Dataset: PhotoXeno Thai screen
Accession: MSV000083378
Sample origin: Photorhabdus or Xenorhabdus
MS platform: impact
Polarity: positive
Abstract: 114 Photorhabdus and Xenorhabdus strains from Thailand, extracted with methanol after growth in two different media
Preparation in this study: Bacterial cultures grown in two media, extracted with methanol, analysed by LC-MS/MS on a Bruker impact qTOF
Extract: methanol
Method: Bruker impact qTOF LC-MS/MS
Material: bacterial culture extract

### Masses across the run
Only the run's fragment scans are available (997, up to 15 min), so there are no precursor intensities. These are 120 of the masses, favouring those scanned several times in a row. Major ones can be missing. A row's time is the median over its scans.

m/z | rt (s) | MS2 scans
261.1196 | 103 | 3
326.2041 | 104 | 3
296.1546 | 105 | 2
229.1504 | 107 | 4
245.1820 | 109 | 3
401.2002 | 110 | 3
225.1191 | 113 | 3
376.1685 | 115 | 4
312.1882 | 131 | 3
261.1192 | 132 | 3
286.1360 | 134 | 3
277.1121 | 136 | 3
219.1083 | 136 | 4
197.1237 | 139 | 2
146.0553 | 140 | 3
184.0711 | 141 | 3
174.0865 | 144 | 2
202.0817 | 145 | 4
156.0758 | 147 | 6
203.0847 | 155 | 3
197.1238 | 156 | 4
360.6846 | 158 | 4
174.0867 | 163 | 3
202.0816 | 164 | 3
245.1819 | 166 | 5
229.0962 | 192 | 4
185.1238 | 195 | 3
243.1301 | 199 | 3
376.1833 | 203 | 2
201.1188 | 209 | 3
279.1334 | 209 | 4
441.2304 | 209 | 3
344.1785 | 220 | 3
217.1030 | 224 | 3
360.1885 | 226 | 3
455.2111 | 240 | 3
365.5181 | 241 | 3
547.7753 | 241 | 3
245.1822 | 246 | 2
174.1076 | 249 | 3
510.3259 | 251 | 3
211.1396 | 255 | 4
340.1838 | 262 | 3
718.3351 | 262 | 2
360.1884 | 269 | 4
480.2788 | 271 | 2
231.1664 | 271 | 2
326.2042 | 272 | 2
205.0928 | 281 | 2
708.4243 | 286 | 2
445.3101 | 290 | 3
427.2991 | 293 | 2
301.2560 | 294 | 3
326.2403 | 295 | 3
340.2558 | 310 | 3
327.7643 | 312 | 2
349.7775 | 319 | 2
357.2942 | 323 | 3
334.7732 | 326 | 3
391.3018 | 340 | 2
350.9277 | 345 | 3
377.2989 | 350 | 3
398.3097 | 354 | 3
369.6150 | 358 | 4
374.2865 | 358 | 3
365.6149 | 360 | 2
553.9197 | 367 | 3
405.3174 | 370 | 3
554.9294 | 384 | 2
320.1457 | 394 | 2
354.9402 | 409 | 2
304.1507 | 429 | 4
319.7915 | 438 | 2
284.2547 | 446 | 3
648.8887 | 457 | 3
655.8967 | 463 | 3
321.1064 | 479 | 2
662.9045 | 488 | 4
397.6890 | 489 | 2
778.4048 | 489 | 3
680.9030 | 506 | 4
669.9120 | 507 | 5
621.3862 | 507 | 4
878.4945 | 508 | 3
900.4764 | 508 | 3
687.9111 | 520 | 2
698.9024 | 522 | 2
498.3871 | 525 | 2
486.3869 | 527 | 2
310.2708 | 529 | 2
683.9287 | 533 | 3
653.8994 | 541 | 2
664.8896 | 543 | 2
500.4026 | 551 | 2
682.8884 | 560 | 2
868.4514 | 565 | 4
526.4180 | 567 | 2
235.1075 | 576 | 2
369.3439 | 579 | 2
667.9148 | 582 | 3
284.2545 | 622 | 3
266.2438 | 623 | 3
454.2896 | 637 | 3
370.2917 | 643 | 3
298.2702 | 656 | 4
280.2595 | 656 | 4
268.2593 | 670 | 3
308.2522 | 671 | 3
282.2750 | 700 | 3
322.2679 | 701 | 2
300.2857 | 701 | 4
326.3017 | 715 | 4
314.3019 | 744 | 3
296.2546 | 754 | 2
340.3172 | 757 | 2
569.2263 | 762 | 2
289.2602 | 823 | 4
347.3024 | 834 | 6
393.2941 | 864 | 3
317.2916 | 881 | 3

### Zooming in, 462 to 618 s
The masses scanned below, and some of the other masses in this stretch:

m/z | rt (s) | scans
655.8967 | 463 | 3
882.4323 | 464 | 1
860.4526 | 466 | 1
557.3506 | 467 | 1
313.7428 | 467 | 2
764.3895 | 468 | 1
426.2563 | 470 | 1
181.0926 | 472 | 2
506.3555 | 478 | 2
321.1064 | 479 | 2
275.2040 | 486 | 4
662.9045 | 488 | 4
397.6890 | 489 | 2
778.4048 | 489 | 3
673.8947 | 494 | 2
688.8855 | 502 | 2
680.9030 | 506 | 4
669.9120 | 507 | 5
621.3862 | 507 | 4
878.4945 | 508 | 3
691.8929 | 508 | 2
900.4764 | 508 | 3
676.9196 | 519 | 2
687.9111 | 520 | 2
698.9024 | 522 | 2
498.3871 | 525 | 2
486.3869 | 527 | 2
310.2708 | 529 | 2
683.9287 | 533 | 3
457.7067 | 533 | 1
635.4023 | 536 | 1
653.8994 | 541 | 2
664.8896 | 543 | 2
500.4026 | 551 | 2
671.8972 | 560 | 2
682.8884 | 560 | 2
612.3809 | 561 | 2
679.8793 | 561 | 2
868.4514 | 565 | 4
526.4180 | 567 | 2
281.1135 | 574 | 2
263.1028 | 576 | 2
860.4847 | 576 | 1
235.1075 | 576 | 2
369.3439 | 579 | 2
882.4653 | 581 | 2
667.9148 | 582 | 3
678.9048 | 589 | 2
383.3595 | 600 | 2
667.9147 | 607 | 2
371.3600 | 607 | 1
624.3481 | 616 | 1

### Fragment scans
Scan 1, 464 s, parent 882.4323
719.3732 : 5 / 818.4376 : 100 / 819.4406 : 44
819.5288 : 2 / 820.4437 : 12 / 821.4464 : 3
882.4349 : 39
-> Ion C42H65N7NaO10S+, likely [M+Na]+ of C42H65N7O10S; structure open. Another ion of the same compound would help confirm this.

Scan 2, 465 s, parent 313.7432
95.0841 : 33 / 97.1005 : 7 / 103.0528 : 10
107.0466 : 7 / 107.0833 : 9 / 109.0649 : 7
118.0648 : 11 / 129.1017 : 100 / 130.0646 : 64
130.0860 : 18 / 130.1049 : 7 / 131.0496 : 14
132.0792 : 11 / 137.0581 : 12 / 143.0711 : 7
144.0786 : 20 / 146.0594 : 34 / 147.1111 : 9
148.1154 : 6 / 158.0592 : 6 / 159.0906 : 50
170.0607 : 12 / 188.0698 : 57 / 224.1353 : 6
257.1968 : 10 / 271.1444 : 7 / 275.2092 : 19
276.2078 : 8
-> By mass alone: 97.1005 C7H13+. No formula scored well. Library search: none.

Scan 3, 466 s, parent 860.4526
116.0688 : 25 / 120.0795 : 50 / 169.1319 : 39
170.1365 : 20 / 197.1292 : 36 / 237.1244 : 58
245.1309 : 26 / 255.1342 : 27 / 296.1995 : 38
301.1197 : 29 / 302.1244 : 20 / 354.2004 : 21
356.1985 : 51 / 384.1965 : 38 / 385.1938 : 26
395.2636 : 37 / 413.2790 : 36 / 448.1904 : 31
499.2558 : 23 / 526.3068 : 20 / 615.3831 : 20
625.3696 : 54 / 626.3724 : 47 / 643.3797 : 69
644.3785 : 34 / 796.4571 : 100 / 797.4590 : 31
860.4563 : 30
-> Comes out with scan 1, and together they fit one molecule, C42H65N7O10S, as [M+Na]+ there and [M+H]+ here. The ion is then C42H66N7O10S+.
Annotated peaks: 120.0795 C8H10N+; 169.1319 C9H17N2O+; 860.4563 C42H66N7O10S+ (precursor)

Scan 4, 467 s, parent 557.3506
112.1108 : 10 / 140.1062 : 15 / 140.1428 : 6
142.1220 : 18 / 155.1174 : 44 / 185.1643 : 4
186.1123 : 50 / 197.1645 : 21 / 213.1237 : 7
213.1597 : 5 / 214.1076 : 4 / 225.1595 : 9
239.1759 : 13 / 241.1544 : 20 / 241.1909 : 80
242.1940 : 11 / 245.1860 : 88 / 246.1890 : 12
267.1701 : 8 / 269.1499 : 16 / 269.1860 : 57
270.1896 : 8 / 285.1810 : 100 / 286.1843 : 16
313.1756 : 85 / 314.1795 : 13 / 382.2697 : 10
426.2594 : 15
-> Ion C27H49N4O8+, likely [M+H]+ of C27H48N4O8; structure open.
Annotated peaks: 112.1108 C7H14N+; 140.1062 C8H14NO+; 140.1428 C9H18N+; 142.1220 C8H16NO+; 155.1174 C8H15N2O+; 185.1643 C10H21N2O+; 186.1123 C9H16NO3+; 197.1645 C11H21N2O+; 213.1597 C11H21N2O2+; 214.1076 C10H16NO4+; 225.1595 C12H21N2O2+; 313.1756 C15H25N2O5+

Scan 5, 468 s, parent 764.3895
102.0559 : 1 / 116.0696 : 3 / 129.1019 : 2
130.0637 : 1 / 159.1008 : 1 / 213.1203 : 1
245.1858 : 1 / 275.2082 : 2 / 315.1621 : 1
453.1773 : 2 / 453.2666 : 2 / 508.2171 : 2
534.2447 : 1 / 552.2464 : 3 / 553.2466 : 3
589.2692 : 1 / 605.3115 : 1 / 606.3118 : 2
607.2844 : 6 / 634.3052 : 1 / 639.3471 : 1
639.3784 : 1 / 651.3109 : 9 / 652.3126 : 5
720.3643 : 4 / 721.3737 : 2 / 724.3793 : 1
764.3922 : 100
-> Ion C37H55N7NaO9+, likely [M+Na]+ of C37H55N7O9; structure open.
Annotated peaks: 102.0559 C4H8NO2+; 116.0696 C5H10NO2+; 159.1008 C8H15O3+; 724.3793 C36H55N5NaO9+ loss of CN2; 764.3922 C37H55N7NaO9+ (precursor)

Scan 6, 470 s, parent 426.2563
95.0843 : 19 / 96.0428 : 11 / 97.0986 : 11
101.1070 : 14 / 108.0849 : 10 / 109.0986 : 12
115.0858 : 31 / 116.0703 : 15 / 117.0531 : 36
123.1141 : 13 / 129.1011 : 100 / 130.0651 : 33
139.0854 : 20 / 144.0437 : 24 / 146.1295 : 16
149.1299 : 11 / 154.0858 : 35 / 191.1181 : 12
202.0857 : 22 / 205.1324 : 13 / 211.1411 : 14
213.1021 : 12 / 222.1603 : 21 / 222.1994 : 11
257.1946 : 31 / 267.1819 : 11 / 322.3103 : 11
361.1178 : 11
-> By mass alone: 146.1295 C6H16N3O+, 117.0531 C5H9O3+, 116.0703 C5H10NO2+, 115.0858 C5H11N2O+, 101.1070 C5H13N2+. Ranked ion formulas (unconfirmed): C21H36N3O6+ 0.13. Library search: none.

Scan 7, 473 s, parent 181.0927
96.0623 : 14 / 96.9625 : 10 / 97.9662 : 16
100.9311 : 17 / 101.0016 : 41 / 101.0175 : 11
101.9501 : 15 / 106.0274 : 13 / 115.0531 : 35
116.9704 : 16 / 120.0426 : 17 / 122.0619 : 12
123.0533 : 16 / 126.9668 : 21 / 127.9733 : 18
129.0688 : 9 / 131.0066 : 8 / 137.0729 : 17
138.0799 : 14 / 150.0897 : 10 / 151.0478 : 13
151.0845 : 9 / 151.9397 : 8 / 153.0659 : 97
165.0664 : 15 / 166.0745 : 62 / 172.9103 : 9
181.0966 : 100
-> No formula scored well. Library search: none.

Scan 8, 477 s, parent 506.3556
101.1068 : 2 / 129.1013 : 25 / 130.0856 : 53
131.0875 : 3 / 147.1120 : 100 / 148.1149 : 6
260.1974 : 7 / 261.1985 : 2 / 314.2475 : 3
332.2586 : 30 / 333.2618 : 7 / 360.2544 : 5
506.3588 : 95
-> Ion C28H48N3O5+, likely [M+H]+ of C28H47N3O5; structure open.
Annotated peaks: 130.0856 C6H12NO2+; 147.1120 C6H15N2O2+; 332.2586 C21H34NO2+; 506.3588 C28H48N3O5+ (precursor)

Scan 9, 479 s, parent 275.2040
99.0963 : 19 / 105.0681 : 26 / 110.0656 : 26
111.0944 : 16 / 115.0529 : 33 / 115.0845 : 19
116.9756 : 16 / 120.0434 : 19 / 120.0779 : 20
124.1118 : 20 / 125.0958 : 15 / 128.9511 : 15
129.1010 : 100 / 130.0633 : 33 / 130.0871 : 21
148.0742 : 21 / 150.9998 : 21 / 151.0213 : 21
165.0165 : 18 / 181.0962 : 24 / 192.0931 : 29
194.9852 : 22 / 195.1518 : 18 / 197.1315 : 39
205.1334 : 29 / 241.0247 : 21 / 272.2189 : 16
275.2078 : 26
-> By mass alone: 115.0845 C5H11N2O+. No formula scored well. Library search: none.

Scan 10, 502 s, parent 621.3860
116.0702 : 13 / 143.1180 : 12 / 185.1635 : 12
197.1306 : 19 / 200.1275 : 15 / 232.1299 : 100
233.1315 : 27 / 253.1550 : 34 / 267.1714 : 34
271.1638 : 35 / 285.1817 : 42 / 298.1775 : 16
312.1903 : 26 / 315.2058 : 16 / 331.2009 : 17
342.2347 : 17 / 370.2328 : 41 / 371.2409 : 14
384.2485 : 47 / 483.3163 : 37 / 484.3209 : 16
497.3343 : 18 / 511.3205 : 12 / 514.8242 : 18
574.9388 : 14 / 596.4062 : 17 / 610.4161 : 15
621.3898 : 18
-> By mass alone: 116.0702 C5H10NO2+. No formula scored well. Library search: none.

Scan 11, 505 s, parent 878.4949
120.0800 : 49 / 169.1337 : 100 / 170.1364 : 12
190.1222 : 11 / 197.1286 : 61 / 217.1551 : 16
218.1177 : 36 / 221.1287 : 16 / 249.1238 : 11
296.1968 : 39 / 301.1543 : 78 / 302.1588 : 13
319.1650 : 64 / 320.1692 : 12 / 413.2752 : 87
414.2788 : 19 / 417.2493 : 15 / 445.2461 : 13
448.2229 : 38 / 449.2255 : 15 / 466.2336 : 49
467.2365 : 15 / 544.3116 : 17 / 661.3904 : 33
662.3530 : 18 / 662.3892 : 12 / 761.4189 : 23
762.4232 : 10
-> Ion C46H68N7O10+, likely [M+H]+ of C46H67N7O10; structure open.
Annotated peaks: 120.0800 C8H10N+; 169.1337 C9H17N2O+; 190.1222 C12H16NO+; 197.1286 C10H17N2O2+; 218.1177 C13H16NO2+

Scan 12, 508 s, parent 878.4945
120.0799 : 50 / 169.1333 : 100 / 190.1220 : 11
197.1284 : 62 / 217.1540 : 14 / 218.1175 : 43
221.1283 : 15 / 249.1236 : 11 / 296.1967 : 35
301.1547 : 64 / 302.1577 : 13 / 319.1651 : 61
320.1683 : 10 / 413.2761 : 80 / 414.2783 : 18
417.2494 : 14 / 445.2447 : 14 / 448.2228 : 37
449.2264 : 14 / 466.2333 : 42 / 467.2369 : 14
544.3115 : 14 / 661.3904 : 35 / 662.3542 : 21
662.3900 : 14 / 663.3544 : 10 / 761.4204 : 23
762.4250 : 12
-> Ion C46H68N7O10+, likely [M+H]+ of C46H67N7O10; structure open.
Annotated peaks: 120.0799 C8H10N+; 169.1333 C9H17N2O+; 190.1220 C12H16NO+; 197.1284 C10H17N2O2+; 217.1540 C10H21N2O3+; 218.1175 C13H16NO2+; 221.1283 C12H17N2O2+

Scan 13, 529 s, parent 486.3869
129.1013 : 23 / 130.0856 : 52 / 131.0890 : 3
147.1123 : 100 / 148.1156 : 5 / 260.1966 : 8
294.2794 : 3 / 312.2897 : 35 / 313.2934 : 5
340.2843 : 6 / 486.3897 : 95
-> Ion C26H52N3O5+, likely [M+H]+ of C26H51N3O5; structure open.
Annotated peaks: 130.0856 C6H12NO2+; 147.1123 C6H15N2O2+; 312.2897 C19H38NO2+; 340.2843 C20H38NO3+; 486.3897 C26H52N3O5+ (precursor)
Ranked candidates for C26H51N3O5 [M+H]+: CCCCCCCCCCCC(O)CC(=O)NC(C(=O)NC(CCCCN)C(=O)O)C(C)CC (in silico) 0.09; CCCCCCCCCCCC(O)CC(=O)NC(CC(C)C)C(=O)NC(CCCCN)C(=O)O (in silico) 0.04; other 0.87

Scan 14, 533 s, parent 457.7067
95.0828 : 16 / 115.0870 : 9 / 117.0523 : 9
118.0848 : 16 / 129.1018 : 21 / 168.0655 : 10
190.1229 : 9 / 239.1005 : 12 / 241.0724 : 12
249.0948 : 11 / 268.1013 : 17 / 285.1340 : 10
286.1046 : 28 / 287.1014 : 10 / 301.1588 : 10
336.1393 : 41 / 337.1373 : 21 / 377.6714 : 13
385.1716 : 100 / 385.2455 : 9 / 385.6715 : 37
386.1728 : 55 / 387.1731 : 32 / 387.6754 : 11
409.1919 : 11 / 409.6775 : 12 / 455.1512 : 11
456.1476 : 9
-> By mass alone: 118.0848 C5H12NO2+, 117.0523 C5H9O3+, 115.0870 C5H11N2O+. No formula scored well. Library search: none.

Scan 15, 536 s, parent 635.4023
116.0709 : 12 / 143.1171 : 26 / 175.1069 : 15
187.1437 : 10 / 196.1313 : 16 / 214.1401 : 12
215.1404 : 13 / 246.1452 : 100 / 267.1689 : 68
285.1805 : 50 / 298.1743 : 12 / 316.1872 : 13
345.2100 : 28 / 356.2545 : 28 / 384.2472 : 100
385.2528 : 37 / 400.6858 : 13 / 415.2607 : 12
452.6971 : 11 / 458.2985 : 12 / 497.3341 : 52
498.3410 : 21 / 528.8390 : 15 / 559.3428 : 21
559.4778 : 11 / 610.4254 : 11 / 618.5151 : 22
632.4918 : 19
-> By mass alone: 116.0709 C5H10NO2+. No formula scored well. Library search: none.

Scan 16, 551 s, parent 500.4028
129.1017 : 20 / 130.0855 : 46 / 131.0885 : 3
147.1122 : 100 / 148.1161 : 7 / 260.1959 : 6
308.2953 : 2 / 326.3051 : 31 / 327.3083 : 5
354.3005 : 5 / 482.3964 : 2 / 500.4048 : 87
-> Ion C27H54N3O5+, likely [M+H]+ of C27H53N3O5; structure open. Class: Polypeptides.
Annotated peaks: 130.0855 C6H12NO2+; 147.1122 C6H15N2O2+; 260.1959 C12H26N3O3+; 326.3051 C20H40NO2+; 354.3005 C21H40NO3+; 500.4048 C27H54N3O5+ (precursor)

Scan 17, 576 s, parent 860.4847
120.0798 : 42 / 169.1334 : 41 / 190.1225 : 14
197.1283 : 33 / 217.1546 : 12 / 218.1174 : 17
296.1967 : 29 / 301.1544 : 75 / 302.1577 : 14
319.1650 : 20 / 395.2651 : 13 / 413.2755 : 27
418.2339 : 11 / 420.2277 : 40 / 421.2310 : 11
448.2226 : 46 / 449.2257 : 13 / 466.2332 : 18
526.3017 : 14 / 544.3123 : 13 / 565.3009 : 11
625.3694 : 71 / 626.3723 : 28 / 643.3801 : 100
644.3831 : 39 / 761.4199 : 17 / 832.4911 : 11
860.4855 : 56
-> Level 2: xentrivalpeptide A | C46H65N7O9 | [M+H]+ | CC(C)C(NC(=O)Cc1ccccc1)C(=O)NC1C(=O)NC(Cc2ccccc2)C(=O)N2CCCC2C(=O)NC(C(C)C)C(=O)NC(C(C)C)C(=O)NC(C(C)C)C(=O)OC1C Stereochemistry is not determined. (Organic acids and derivatives > Peptidomimetics).
Annotated peaks: 120.0798 C8H10N+ phenylalanine immonium; 169.1334 C9H17N2O+; 190.1225 C12H16NO+; 197.1283 C10H17N2O2+; 217.1546 C10H21N2O3+; 218.1174 C13H16NO2+; 761.4199 C41H57N6O8+ loss of C5H9NO; 832.4911 C45H66N7O8+ loss of CO; 860.4855 C46H66N7O9+ (precursor)

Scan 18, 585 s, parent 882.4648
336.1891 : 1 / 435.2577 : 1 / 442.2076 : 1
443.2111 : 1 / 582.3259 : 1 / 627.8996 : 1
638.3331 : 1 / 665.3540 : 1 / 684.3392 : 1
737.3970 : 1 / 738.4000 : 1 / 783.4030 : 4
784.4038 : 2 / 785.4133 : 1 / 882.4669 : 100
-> Comes out with scan 17, and together they fit one molecule, C46H65N7O9, as [M+H]+ there and [M+Na]+ here. That would make the ion C46H65N7NaO9+.

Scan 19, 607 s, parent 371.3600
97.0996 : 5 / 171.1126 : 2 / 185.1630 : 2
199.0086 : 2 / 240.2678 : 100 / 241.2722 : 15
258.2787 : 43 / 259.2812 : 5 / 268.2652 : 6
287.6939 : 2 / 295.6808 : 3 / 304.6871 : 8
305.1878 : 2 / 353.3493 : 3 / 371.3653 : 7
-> Ion C22H47N2O2+, likely [M+H]+ of C22H46N2O2; structure open.
Annotated peaks: 97.0996 C7H13+; 240.2678 C16H34N+; 258.2787 C16H36NO+; 371.3653 C22H47N2O2+ (precursor)

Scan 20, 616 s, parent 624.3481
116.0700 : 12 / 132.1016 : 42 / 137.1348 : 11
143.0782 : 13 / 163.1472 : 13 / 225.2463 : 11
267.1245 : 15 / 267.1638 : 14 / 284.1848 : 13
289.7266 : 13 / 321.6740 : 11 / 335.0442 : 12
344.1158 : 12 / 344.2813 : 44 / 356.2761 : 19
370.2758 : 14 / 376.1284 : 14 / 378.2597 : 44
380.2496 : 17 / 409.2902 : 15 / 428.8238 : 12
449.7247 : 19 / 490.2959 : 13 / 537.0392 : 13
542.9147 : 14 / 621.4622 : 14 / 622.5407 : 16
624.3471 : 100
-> By mass alone: 116.0700 C5H10NO2+. Ranked ion formulas (unconfirmed): C36H50NO8+ 0.09. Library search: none.

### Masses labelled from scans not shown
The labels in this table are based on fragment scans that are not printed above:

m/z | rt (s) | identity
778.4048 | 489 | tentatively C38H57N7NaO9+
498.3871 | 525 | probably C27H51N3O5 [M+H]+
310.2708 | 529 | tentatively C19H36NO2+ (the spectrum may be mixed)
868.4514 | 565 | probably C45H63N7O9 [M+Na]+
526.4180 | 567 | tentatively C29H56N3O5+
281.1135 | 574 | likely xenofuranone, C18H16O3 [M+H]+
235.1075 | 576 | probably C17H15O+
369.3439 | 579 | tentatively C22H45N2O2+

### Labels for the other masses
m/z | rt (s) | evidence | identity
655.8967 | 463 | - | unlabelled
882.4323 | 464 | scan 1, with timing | probably [M+Na]+ of the molecule that gives 860.4526 (C42H65N7O10S)
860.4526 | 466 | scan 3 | probably C42H65N7O10S [M+H]+
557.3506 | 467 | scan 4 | probably C27H48N4O8 [M+H]+
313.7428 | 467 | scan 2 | unlabelled
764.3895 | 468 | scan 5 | probably C37H55N7O9 [M+Na]+
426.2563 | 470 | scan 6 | unlabelled
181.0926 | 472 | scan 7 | unlabelled
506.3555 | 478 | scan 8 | probably C28H47N3O5 [M+H]+
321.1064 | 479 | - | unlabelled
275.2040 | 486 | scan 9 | unlabelled
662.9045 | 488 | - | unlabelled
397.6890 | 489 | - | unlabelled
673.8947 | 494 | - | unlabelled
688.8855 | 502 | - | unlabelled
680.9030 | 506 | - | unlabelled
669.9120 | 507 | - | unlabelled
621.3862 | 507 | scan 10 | unlabelled
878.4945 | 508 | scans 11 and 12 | probably C46H67N7O10 [M+H]+
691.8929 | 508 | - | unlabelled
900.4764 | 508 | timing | probably [M+Na]+ of the molecule that gives 878.4945 (C46H67N7O10)
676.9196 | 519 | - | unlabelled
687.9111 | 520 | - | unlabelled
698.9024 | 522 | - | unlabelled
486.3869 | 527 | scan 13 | probably C26H51N3O5 [M+H]+
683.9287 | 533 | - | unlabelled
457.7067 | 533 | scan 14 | unlabelled
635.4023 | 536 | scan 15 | unlabelled
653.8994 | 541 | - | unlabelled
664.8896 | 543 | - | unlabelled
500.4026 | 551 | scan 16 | probably C27H53N3O5 [M+H]+
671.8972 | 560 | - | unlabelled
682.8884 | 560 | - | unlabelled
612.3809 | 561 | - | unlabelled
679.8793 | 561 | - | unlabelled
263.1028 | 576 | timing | probably [M+H-H2O]+ of the molecule that gives 281.1135 (likely xenofuranone)
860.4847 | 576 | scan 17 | putatively xentrivalpeptide A, C46H65N7O9 [M+H]+
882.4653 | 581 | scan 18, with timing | probably [M+Na]+ of the molecule that gives 860.4847 (putatively xentrivalpeptide A)
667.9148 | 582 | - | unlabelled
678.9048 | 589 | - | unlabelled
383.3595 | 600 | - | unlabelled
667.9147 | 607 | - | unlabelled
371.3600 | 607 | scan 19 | probably C22H46N2O2 [M+H]+
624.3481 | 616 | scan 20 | unlabelled

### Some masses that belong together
- At 466 s, 2 masses probably come from one molecule, C42H65N7O10S: 860.4526 [M+H]+ and 882.4323 [M+Na]+.
- At 508 s, 2 masses probably come from one molecule, C46H67N7O10: 878.4945 [M+H]+ and 900.4764 [M+Na]+.
- At 574 s, 2 masses probably come from one molecule, likely xenofuranone (C18H16O3): 281.1135 [M+H]+ and 263.1028 [M+H-H2O]+.
- At 576 s, 2 masses probably come from one molecule, putatively xentrivalpeptide A (C46H65N7O9): 860.4847 [M+H]+ and 882.4653 [M+Na]+.